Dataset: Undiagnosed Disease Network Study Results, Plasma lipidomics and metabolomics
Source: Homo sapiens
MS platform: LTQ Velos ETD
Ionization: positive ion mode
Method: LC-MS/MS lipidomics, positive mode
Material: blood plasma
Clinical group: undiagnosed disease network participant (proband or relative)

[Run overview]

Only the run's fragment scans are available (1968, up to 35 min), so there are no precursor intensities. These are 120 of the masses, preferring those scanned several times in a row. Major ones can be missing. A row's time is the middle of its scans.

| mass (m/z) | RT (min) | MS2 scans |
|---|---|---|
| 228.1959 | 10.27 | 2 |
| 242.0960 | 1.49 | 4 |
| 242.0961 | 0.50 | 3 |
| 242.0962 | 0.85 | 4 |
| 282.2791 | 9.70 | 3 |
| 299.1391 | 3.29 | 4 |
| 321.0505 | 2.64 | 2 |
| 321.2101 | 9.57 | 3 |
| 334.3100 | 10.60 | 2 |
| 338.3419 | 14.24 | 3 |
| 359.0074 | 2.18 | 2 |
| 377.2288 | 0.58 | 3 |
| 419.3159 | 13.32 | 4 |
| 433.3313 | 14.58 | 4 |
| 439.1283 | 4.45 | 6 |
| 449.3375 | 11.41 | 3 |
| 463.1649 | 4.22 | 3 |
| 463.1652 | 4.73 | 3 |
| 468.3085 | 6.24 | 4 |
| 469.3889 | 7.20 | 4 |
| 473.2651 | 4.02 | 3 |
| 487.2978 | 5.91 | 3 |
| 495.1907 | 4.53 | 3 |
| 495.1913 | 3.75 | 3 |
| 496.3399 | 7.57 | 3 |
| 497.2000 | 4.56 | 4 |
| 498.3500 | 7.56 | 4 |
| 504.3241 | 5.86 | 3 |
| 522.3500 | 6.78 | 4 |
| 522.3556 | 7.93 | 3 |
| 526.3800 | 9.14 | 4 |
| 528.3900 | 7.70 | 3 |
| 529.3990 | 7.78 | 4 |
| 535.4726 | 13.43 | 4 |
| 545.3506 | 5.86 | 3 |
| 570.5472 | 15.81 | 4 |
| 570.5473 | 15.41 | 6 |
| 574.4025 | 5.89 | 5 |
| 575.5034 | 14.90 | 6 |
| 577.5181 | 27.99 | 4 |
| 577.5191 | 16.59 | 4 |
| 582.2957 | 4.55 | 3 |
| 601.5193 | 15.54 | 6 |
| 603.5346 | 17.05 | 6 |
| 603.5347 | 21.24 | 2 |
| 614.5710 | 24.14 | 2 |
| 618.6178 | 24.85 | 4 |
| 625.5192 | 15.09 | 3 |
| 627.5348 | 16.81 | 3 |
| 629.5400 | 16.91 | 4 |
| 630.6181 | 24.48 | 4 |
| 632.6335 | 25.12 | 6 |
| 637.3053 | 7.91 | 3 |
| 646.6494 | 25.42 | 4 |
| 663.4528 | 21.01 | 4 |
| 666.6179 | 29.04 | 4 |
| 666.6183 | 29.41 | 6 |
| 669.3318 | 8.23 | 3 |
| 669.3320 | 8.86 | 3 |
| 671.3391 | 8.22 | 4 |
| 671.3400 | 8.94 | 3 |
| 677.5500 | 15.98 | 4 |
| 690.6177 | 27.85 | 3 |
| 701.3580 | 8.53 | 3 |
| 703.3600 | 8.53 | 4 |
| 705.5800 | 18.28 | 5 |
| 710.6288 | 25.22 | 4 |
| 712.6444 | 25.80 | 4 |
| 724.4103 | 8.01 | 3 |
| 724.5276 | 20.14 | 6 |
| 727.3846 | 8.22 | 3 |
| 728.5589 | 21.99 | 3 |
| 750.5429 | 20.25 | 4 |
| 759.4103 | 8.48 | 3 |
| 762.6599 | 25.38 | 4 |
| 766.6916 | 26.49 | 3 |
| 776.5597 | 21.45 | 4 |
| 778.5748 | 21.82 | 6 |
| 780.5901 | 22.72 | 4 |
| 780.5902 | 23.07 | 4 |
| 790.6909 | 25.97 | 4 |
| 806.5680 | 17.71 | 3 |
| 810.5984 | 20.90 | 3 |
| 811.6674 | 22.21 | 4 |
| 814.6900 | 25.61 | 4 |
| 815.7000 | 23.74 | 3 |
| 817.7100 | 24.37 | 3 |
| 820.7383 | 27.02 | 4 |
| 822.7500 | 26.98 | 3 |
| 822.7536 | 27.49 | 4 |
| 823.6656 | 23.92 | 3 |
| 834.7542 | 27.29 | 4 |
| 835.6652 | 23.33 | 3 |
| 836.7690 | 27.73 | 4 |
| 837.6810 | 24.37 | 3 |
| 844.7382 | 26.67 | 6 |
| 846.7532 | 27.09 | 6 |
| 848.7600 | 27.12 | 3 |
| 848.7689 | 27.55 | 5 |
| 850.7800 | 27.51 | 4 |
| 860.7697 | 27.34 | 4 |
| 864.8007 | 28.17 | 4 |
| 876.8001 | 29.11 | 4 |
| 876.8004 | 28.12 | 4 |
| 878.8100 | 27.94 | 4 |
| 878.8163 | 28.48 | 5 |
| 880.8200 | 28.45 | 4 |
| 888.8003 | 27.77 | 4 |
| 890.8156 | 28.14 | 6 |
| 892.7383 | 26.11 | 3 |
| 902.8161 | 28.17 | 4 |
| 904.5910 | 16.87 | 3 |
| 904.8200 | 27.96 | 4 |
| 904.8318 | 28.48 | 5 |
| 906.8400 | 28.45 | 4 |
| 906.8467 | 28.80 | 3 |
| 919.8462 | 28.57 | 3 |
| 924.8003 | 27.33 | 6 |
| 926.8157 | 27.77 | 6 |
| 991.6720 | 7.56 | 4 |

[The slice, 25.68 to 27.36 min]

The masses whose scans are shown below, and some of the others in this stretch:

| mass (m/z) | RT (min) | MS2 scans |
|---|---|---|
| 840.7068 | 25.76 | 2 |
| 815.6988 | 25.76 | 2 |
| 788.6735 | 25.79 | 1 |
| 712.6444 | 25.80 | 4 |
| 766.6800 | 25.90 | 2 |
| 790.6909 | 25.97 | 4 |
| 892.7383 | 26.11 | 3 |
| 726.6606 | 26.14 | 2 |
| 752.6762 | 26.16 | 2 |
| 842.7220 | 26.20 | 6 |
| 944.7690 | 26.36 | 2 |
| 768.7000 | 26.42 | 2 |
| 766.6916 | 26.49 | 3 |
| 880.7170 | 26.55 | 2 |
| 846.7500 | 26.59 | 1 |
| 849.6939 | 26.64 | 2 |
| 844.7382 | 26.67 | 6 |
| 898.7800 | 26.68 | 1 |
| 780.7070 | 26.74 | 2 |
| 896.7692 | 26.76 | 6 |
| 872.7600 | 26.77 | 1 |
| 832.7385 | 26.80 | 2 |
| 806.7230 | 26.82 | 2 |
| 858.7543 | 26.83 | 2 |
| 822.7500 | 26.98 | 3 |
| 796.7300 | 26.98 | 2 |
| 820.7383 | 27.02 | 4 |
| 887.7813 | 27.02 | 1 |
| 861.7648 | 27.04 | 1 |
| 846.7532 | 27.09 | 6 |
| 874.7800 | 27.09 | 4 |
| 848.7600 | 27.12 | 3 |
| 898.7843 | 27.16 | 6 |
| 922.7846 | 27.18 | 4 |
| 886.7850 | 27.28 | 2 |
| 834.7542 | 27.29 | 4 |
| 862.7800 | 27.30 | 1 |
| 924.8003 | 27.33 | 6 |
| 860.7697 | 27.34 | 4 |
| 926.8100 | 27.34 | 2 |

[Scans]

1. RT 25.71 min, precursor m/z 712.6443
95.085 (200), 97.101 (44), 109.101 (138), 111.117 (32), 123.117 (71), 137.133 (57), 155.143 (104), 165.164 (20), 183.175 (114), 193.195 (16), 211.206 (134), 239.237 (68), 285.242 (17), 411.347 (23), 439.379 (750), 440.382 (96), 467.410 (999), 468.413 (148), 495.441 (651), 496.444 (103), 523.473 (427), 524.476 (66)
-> Level 3: TG 40:0 | C43H82O6 | [M+NH4]+.
Peak assignments:
523.473 C33H63O4+
495.441 C31H59O4+
467.410 C29H55O4+
439.379 C27H51O4+
239.237 C16H31O+
211.206 C14H27O+
183.175 C12H23O+
155.143 C10H19O+
137.133 C10H17+
123.117 C9H15+
109.101 C8H13+
97.101 C7H13+
95.085 C7H11+

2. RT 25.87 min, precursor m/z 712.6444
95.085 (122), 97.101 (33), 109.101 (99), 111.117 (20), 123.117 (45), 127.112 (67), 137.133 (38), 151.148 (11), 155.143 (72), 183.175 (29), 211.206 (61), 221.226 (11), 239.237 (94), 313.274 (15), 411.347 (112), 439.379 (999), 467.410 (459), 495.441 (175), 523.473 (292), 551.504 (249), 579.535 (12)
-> Level 3: TG 40:0 | C43H82O6 | [M+NH4]+.
Peak assignments:
551.504 C35H67O4+
523.473 C33H63O4+
495.441 C31H59O4+
467.410 C29H55O4+
439.379 C27H51O4+
411.347 C25H47O4+
239.237 C16H31O+
211.206 C14H27O+
155.143 C10H19O+
127.112 C8H15O+
123.117 C9H15+
109.101 C8H13+
95.085 C7H11+

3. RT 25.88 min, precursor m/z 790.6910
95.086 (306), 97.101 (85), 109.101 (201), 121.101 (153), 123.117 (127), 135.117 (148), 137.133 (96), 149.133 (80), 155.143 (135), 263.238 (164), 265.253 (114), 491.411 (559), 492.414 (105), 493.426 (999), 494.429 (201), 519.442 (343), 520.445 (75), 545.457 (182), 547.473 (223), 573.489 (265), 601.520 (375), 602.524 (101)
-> [M+NH4]+ of TG 46:3, C49H88O6 (rule-based lipid annotation). Only the total of carbons and double bonds is known.
Peak assignments:
601.520 C39H69O4+
573.489 C37H65O4+
547.473 C35H63O4+
545.457 C35H61O4+
519.442 C33H59O4+
493.426 C31H57O4+
491.411 C31H55O4+
265.253 C18H33O+
263.238 C18H31O+
155.143 C10H19O+
149.133 C11H17+
137.133 C10H17+
135.117 C10H15+
123.117 C9H15+
121.101 C9H13+
109.101 C8H13+
97.101 C7H13+
95.086 C7H11+

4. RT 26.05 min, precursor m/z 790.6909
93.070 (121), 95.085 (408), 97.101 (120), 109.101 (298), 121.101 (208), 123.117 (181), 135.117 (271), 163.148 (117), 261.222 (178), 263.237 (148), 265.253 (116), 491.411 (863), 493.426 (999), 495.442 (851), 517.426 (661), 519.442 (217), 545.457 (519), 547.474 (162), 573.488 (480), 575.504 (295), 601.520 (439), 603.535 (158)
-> [M+NH4]+ of TG 46:3, C49H88O6 (rule-based lipid annotation).
Peak assignments:
603.535 C39H71O4+
601.520 C39H69O4+
575.504 C37H67O4+
573.488 C37H65O4+
547.474 C35H63O4+
545.457 C35H61O4+
519.442 C33H59O4+
517.426 C33H57O4+
495.442 C31H59O4+
493.426 C31H57O4+
491.411 C31H55O4+
265.253 C18H33O+
263.237 C18H31O+
261.222 C18H29O+
163.148 C12H19+
135.117 C10H15+
123.117 C9H15+
121.101 C9H13+
109.101 C8H13+
97.101 C7H13+
95.085 C7H11+
93.070 C7H9+

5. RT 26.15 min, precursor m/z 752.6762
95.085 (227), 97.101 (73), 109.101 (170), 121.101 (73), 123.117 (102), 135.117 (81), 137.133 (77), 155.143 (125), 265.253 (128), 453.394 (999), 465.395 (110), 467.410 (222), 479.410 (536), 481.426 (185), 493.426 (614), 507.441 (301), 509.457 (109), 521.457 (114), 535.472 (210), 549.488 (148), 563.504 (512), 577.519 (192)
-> Lipid: TG 43:1 (C46H86O6, [M+NH4]+).
Peak assignments:
577.519 C37H69O4+
563.504 C36H67O4+
549.488 C35H65O4+
535.472 C34H63O4+
521.457 C33H61O4+
509.457 C32H61O4+
507.441 C32H59O4+
493.426 C31H57O4+
481.426 C30H57O4+
479.410 C30H55O4+
467.410 C29H55O4+
465.395 C29H53O4+
453.394 C28H53O4+
265.253 C18H33O+
155.143 C10H19O+
137.133 C10H17+
135.117 C10H15+
123.117 C9H15+
121.101 C9H13+
109.101 C8H13+
97.101 C7H13+
95.085 C7H11+

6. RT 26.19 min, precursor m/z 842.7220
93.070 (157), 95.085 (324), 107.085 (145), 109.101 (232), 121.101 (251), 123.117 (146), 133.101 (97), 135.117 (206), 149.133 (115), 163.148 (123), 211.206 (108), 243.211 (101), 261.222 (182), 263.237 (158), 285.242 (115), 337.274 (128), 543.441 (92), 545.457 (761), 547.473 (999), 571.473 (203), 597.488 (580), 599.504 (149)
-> Lipid: TG 50:5 (C53H92O6, [M+NH4]+). Sum composition; the individual chains are not resolved.
Peak assignments:
599.504 C39H67O4+
597.488 C39H65O4+
571.473 C37H63O4+
547.473 C35H63O4+
545.457 C35H61O4+
543.441 C35H59O4+
337.274 C21H37O3+
285.242 C17H33O3+
263.237 C18H31O+
261.222 C18H29O+
243.211 C18H27+
211.206 C14H27O+
163.148 C12H19+
149.133 C11H17+
135.117 C10H15+
133.101 C10H13+
123.117 C9H15+
121.101 C9H13+
109.101 C8H13+
107.085 C8H11+
95.085 C7H11+
93.070 C7H9+

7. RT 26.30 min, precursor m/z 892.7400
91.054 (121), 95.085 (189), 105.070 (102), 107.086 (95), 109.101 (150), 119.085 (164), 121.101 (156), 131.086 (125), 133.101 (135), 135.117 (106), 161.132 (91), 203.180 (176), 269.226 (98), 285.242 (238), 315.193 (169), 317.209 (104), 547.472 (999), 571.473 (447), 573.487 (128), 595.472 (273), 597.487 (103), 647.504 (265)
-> [M+NH4]+ of TG 54:8, C57H94O6 (rule-based lipid annotation). Sum composition; the individual chains are not resolved.
Peak assignments:
647.504 C43H67O4+
597.487 C39H65O4+
595.472 C39H63O4+
573.487 C37H65O4+
571.473 C37H63O4+
547.472 C35H63O4+
285.242 C17H33O3+
269.226 C20H29+
203.180 C15H23+
161.132 C12H17+
135.117 C10H15+
133.101 C10H13+
131.086 C10H11+
121.101 C9H13+
119.085 C9H11+
109.101 C8H13+
107.086 C8H11+
105.070 C8H9+
95.085 C7H11+
91.054 C7H7+

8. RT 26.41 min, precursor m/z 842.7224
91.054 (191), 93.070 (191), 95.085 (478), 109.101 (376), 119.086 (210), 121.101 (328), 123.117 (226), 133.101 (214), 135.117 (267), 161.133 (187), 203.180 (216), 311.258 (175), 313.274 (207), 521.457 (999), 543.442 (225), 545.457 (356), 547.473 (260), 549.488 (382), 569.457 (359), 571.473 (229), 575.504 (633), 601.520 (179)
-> triacylglycerol; TG 50:5; C53H92O6; [M+NH4]+. Sum composition; the individual chains are not resolved.
Peak assignments:
601.520 C39H69O4+
575.504 C37H67O4+
571.473 C37H63O4+
569.457 C37H61O4+
549.488 C35H65O4+
547.473 C35H63O4+
545.457 C35H61O4+
543.442 C35H59O4+
521.457 C33H61O4+
313.274 C19H37O3+
311.258 C19H35O3+
203.180 C15H23+
161.133 C12H17+
135.117 C10H15+
133.101 C10H13+
123.117 C9H15+
121.101 C9H13+
119.086 C9H11+
109.101 C8H13+
95.085 C7H11+
93.070 C7H9+
91.054 C7H7+

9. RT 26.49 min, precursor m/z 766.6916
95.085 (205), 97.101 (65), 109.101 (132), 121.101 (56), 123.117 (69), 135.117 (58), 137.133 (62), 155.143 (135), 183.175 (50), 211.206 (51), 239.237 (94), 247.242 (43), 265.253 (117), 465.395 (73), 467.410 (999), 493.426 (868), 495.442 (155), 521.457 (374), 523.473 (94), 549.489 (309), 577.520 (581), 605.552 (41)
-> [M+NH4]+ of TG 44:1, C47H88O6 (rule-based lipid annotation).
Peak assignments:
605.552 C39H73O4+
577.520 C37H69O4+
549.489 C35H65O4+
523.473 C33H63O4+
521.457 C33H61O4+
495.442 C31H59O4+
493.426 C31H57O4+
467.410 C29H55O4+
465.395 C29H53O4+
265.253 C18H33O+
247.242 C18H31+
239.237 C16H31O+
211.206 C14H27O+
183.175 C12H23O+
155.143 C10H19O+
137.133 C10H17+
135.117 C10H15+
123.117 C9H15+
121.101 C9H13+
109.101 C8H13+
97.101 C7H13+
95.085 C7H11+

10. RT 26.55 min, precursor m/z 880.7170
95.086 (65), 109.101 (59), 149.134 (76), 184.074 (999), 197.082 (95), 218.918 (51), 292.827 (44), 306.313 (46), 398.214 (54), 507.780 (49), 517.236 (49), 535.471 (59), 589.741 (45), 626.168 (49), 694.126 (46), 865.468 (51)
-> ether phosphatidylcholine; PC O-44:4; C52H98NO7P; [M+H]+. Sum composition; the individual chains are not resolved.
Peak assignments:
535.471 C34H63O4+
197.082 C10H13O4+
184.074 C5H15NO4P+
109.101 C8H13+
95.086 C7H11+

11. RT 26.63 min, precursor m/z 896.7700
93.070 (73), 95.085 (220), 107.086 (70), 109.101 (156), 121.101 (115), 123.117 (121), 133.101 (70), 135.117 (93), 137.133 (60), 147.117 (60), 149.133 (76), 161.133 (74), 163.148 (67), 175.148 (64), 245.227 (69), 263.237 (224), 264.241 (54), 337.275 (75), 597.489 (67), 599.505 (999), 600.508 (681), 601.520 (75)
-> [M+NH4]+ of TG 54:6, C57H98O6 (rule-based lipid annotation). Only the total of carbons and double bonds is known.
Peak assignments:
601.520 C39H69O4+
599.505 C39H67O4+
597.489 C39H65O4+
337.275 C21H37O3+
263.237 C18H31O+
245.227 C18H29+
175.148 C13H19+
163.148 C12H19+
161.133 C12H17+
149.133 C11H17+
147.117 C11H15+
137.133 C10H17+
135.117 C10H15+
133.101 C10H13+
123.117 C9H15+
121.101 C9H13+
109.101 C8H13+
107.086 C8H11+
95.085 C7H11+
93.070 C7H9+

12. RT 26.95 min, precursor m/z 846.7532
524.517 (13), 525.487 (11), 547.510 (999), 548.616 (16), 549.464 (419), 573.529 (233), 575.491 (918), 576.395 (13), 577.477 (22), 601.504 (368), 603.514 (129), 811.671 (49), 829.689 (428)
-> Ion formula probably C53H100NO6+.
Peak assignments:
575.491 C36H65NO4+•
547.510 C36H67O3+

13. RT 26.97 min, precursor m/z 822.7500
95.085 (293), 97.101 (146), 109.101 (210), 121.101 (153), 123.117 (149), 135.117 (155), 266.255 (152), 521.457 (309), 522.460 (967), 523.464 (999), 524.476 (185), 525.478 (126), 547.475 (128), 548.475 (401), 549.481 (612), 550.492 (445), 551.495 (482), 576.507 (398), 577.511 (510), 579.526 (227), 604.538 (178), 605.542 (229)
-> Ion formula probably C51H100NO6+. A better scan would help confirm this.

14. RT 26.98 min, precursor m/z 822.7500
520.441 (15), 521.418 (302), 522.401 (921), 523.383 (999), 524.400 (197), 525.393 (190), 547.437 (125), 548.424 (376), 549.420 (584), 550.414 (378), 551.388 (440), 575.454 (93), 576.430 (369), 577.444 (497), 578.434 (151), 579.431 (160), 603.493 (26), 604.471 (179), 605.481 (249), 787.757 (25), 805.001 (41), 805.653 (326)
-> Ion formula probably C51H100NO6+. A better scan would help confirm this. Some main peaks are unassigned, so the spectrum may be mixed.

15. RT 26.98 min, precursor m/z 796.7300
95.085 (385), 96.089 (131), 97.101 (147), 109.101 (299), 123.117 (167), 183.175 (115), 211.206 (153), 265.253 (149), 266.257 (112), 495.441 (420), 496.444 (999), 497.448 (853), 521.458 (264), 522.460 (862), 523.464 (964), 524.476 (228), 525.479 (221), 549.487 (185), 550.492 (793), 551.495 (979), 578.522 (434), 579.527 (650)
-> Ion formula probably C49H96NO6+. What was isolated is the M+2 isotope of that ion.

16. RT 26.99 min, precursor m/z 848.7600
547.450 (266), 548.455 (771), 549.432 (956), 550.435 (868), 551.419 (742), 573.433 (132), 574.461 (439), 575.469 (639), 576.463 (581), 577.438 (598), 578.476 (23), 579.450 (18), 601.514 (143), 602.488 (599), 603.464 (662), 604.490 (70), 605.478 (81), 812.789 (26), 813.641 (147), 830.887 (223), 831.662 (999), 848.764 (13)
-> Ion formula C53H100NO6+; adduct and structure open. What was isolated is the M+2 isotope of that ion.

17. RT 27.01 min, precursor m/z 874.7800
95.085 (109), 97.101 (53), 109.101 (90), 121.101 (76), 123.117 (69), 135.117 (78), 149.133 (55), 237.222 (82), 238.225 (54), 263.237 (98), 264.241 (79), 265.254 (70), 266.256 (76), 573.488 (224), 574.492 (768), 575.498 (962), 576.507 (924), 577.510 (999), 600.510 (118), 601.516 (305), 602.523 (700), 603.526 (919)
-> Ion formula probably C55H102NO6+. What was isolated is the M+2 isotope of that ion.

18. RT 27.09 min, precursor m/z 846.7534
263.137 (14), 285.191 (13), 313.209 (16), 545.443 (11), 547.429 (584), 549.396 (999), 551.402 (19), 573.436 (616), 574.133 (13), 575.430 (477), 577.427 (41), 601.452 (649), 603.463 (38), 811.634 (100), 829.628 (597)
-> Ion formula C53H100NO6+; adduct and structure open. A better scan would help confirm this. Some main peaks are unassigned, so the spectrum may be mixed.

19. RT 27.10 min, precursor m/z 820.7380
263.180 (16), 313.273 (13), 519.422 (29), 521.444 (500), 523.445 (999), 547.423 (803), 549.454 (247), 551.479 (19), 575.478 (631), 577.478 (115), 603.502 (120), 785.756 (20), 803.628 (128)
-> Ion formula C51H98NO6+; adduct and structure open. A better scan would help confirm this. Some main peaks are unassigned, so the spectrum may be mixed.

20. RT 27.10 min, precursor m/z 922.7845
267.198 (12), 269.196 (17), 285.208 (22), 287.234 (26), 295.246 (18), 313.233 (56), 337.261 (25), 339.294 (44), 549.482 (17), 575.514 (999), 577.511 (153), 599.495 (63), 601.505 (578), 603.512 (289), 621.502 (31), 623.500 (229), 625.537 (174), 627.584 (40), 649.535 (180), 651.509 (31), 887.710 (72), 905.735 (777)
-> Ion formula probably C59H104NO6+. A better scan would help confirm this.
Peak assignments:
627.584 C46H75+
603.512 C42H67O2+
601.505 C38H67NO4+•

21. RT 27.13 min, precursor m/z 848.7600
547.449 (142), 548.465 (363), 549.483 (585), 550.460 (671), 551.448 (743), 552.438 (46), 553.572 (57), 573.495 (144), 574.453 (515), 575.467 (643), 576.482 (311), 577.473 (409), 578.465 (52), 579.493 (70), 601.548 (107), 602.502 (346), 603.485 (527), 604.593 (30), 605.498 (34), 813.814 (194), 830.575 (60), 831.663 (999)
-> Ion formula probably C53H100NO6+. What was isolated is the M+2 isotope of that ion.

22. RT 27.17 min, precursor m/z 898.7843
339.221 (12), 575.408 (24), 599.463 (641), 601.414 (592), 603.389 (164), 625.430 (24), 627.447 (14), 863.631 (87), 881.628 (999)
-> Ion formula probably C57H104NO6+. A better scan would help confirm this. Some main peaks are unassigned, so the spectrum may be mixed.

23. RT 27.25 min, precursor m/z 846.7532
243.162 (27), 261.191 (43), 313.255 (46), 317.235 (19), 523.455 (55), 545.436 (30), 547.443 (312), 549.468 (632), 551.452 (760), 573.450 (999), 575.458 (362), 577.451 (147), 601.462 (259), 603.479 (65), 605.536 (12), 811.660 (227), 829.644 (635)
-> Ion formula C53H100NO6+; adduct and structure open. A better scan would help confirm this. Some main peaks are unassigned, so the spectrum may be mixed.

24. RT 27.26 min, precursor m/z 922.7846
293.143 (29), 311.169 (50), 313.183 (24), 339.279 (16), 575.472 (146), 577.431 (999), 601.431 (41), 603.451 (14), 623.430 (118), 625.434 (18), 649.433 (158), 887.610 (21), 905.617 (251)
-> Ion formula C59H104NO6+; adduct and structure open. A better scan would help confirm this.

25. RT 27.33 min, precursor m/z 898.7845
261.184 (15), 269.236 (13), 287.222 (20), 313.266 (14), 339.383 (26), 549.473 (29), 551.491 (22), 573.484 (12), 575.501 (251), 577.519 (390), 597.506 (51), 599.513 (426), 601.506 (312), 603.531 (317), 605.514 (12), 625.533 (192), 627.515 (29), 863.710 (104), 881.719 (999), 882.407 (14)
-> Ion formula C57H104NO6+; adduct and structure open.

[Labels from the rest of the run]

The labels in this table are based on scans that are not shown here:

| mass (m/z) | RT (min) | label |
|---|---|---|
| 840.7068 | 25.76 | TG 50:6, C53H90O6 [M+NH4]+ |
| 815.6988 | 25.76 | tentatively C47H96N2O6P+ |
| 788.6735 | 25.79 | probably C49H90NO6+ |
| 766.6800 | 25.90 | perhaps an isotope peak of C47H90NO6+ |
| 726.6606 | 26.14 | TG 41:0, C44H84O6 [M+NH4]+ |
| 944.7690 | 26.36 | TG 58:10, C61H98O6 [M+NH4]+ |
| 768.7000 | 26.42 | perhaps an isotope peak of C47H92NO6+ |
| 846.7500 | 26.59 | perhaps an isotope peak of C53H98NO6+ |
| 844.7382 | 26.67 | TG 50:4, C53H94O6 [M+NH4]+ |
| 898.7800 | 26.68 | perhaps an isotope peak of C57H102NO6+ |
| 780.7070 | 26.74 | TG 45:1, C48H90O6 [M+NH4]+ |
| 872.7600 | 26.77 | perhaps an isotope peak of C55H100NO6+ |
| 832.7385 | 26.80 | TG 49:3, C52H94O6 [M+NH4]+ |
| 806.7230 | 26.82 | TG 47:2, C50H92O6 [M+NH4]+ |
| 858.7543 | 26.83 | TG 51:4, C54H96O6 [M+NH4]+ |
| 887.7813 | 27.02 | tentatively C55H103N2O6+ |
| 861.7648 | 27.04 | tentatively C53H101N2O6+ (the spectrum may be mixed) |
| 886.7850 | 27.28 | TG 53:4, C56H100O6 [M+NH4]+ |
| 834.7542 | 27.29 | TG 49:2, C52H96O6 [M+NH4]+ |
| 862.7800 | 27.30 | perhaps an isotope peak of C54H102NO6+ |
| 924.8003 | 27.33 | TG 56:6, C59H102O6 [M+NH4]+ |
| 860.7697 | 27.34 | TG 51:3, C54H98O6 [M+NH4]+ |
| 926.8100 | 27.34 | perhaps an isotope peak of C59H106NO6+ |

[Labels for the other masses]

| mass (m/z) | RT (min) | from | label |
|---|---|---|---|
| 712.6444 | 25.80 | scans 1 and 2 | TG 40:0, C43H82O6 [M+NH4]+ |
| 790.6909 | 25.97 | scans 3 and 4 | TG 46:3, C49H88O6 [M+NH4]+ |
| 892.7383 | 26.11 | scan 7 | TG 54:8, C57H94O6 [M+NH4]+ |
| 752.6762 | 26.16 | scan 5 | TG 43:1, C46H86O6 [M+NH4]+ |
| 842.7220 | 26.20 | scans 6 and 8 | TG 50:5, C53H92O6 [M+NH4]+ |
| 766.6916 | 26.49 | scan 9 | TG 44:1, C47H88O6 [M+NH4]+ |
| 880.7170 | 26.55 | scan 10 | PC O-44:4, C52H98NO7P [M+H]+ |
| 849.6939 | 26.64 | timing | probably [M+Na]+ of the molecule that gives 844.7382 (TG 50:4) |
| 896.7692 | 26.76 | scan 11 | TG 54:6, C57H98O6 [M+NH4]+ |
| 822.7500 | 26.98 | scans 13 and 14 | tentatively C51H100NO6+ |
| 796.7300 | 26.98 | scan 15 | perhaps an isotope peak of C49H96NO6+ |
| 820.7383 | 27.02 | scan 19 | probably C51H98NO6+ (the spectrum may be mixed) |
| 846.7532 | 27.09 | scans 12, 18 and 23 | tentatively C53H100NO6+ |
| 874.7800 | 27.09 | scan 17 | perhaps an isotope peak of C55H102NO6+ |
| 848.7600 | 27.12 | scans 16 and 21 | perhaps an isotope peak of C53H100NO6+ |
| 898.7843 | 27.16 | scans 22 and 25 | tentatively C57H104NO6+ (the spectrum may be mixed) |
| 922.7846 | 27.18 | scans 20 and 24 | tentatively C59H104NO6+ |

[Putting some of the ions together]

- At 26.67 min, 2 masses probably come from one molecule, TG 50:4 (C53H94O6): 844.7382 [M+NH4]+ and 849.6939 [M+Na]+.